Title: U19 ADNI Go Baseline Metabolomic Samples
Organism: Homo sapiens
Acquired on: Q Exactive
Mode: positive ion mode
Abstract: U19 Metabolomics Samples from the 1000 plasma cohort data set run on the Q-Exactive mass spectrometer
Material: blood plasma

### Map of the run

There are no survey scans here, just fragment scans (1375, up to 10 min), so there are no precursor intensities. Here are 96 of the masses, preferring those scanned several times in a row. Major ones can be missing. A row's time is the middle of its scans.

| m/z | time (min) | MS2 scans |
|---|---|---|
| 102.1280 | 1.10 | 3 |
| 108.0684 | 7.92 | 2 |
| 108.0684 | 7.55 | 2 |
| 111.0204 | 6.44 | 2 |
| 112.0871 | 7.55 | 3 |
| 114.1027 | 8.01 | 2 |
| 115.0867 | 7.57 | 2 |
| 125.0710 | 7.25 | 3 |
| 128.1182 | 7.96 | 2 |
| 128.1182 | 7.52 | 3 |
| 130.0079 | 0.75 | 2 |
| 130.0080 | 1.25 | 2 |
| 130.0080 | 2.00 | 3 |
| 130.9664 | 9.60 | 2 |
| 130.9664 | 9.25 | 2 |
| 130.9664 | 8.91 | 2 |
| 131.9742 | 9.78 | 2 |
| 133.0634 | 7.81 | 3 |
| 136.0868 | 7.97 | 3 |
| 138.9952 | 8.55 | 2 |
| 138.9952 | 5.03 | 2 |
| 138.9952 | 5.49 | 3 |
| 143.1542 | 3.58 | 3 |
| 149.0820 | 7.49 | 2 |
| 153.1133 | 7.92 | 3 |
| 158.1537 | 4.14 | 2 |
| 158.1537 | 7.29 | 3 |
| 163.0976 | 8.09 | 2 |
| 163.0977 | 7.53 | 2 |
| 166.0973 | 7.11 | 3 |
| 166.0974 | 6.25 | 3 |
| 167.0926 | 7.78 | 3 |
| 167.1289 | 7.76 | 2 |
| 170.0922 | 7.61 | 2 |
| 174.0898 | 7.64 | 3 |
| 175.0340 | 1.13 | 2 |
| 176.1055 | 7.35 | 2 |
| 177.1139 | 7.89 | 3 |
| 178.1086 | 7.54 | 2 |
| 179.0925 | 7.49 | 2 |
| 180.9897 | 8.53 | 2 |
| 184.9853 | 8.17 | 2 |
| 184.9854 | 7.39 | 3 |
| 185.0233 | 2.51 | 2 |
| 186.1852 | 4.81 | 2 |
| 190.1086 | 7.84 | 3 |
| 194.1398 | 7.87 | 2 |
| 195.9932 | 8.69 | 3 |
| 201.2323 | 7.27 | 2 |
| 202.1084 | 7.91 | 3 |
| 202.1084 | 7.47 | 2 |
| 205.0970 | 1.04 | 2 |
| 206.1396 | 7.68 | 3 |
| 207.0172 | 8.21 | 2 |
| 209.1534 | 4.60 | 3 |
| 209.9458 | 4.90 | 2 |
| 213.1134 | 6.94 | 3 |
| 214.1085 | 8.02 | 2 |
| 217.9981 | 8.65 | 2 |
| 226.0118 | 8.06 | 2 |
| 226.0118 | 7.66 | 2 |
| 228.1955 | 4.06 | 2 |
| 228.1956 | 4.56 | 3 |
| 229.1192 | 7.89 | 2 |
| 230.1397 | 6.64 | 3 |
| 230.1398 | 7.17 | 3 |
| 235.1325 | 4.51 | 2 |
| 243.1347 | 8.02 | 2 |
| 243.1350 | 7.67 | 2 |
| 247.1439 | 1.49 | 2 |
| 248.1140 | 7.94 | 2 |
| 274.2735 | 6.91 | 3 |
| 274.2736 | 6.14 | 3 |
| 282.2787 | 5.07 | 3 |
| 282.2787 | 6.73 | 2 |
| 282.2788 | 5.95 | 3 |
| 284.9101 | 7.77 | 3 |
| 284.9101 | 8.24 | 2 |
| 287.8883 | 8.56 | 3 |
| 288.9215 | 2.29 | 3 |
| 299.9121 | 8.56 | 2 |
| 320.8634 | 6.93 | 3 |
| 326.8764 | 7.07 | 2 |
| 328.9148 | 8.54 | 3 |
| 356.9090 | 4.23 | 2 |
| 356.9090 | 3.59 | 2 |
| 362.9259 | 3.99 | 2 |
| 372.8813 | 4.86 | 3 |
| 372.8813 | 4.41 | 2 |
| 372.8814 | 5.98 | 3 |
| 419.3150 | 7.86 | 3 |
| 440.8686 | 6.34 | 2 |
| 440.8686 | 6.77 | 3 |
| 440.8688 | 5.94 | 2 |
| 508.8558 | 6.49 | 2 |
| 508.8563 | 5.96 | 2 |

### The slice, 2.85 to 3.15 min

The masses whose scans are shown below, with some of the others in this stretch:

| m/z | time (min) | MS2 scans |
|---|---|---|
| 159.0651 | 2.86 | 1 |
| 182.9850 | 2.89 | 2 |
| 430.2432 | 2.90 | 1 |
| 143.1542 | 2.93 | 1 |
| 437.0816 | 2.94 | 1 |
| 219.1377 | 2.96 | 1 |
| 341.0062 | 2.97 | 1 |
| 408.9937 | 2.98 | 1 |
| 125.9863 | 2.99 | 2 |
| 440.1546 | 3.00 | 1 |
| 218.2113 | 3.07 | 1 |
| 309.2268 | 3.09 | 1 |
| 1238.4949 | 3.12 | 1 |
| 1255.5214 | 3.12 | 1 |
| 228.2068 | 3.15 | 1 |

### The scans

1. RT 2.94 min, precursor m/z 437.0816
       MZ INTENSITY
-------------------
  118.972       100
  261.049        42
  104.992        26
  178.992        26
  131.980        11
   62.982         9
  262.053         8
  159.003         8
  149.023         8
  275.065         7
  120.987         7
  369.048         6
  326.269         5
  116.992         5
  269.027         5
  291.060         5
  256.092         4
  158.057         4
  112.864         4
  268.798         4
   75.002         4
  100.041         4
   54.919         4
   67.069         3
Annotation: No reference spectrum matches. Ranked ion formulas (unconfirmed): C21H22ClO6S+, score 0.09. Mass differences fit C6H8O6 to 261.049.

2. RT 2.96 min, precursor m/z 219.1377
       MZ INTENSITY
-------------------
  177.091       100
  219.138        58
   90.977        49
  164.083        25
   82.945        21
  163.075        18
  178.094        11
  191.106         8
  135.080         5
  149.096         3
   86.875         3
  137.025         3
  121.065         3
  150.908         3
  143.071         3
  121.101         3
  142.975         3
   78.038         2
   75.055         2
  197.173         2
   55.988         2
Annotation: C14H19O2+; most likely C14H18O2 as [M+H]+. No structure assigned. Confidence 0.73.
Ranked candidates for C14H18O2 [M+H]+: 2,2,7,7-tetramethyl-3,6-dihydrofuro[3,2-g][1]benzofuran, CC1(C)Cc2ccc3c(c2O1)OC(C)(C)C3 37%; 2,2-dimethyl-7-(2-methylprop-2-enoxy)-3H-1-benzofuran, C=C(C)COc1cccc2c1OC(C)(C)C2 16%; 3,8-dimethyl-2,3,4,7,8,9-hexahydropyrano[2,3-g]chromene, CC1COc2cc3c(cc2C1)OCC(C)C3 6%; none of these 41%
Peak assignments: 219.138 = C14H19O2+ (precursor); 191.106 = C12H15O2+ (C2H4 lost); 177.091 = C11H13O2+ (C3H6 lost); 164.083 = C10H12O2+•; 163.075 = C10H11O2+ (C4H8 lost); 135.080 = C9H11O+ (C5H8O lost)

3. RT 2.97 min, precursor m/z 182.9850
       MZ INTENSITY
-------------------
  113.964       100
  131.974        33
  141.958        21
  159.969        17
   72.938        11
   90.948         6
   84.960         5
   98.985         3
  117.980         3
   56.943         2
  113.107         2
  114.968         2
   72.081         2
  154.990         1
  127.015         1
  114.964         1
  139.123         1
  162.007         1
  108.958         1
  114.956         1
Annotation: Likely inorganic or metal-containing ion. Confidence 0.80.

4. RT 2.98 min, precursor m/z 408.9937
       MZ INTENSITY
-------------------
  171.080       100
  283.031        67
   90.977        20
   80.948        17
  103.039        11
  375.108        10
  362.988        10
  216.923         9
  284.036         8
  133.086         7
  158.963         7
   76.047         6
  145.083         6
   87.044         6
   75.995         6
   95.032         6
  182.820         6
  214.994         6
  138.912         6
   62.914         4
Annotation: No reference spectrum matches. No confident formula. Low-mass fragments fit 171.080 C12H11O+, 133.086 C6H13O3+, 103.039 C4H7O3+, 87.044 C4H7O2+.

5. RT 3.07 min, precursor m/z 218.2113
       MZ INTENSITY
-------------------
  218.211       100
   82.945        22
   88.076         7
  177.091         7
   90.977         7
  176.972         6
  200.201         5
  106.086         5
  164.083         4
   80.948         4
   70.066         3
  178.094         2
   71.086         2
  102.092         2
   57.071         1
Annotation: The ion is C12H28NO2+.

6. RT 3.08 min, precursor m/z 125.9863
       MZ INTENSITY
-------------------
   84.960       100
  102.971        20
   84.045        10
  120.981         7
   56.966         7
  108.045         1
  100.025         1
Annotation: Probably not a sample metabolite as such: calcium adduct ion, CaC3H4NO2+. Confidence 0.65.

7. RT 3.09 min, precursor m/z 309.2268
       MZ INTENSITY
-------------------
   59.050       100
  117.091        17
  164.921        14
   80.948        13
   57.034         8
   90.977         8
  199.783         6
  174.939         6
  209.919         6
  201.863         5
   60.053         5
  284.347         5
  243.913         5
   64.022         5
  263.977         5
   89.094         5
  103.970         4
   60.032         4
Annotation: Tentatively PPG (5), CC(O)COC(C)COC(C)COC(C)COC(C)CO (C15H32O6, [M+H]+). Confidence 0.53. Likely class: Organooxygen compounds. This scan alone may not settle the call.
Ranked candidates for C15H32O6 [M+H]+: PPG (5), CC(O)COC(C)COC(C)COC(C)COC(C)CO 53%; CC(O)COC(C)COCC(C)OCC(C)OCC(C)O 6%; none of these 41%
Peak assignments: 117.091 = C6H13O2+; 59.050 = C3H7O+; 57.034 = C3H5O+

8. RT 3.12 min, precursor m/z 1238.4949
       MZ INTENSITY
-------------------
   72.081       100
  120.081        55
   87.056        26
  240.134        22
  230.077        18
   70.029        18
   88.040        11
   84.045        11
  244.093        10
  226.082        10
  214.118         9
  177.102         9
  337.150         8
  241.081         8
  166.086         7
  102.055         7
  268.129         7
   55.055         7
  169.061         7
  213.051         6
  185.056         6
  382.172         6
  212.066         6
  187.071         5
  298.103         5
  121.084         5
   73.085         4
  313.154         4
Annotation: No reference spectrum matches. No confident formula. Low-mass fragments fit 169.061 C7H9N2O3+, 120.081 C8H10N+, 102.055 C4H8NO2+, 88.040 C3H6NO2+, 87.056 C3H7N2O+, 84.045 C4H6NO+.

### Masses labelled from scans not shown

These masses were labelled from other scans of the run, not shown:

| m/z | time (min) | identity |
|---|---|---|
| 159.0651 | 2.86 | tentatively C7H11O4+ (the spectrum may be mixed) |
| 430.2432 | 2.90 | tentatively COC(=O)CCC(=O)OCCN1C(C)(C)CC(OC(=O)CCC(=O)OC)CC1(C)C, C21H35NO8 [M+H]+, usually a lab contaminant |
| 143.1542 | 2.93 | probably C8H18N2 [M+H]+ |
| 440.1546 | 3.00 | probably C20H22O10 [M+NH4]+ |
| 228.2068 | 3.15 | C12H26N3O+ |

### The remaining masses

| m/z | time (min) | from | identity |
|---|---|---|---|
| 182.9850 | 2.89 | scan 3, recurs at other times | probably an inorganic or metal-containing ion (perhaps background, or a peak's tail) |
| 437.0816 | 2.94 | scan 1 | unknown |
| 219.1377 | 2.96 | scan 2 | probably C14H18O2 [M+H]+ |
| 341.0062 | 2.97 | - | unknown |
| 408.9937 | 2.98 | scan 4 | unknown |
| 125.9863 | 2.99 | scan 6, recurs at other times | probably a calcium adduct ion (perhaps background, or a peak's tail) |
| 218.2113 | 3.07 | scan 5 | probably C12H28NO2+ |
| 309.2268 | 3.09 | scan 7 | tentatively PPG (5), C15H32O6 [M+H]+, usually a lab contaminant |
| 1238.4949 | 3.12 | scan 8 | unknown |
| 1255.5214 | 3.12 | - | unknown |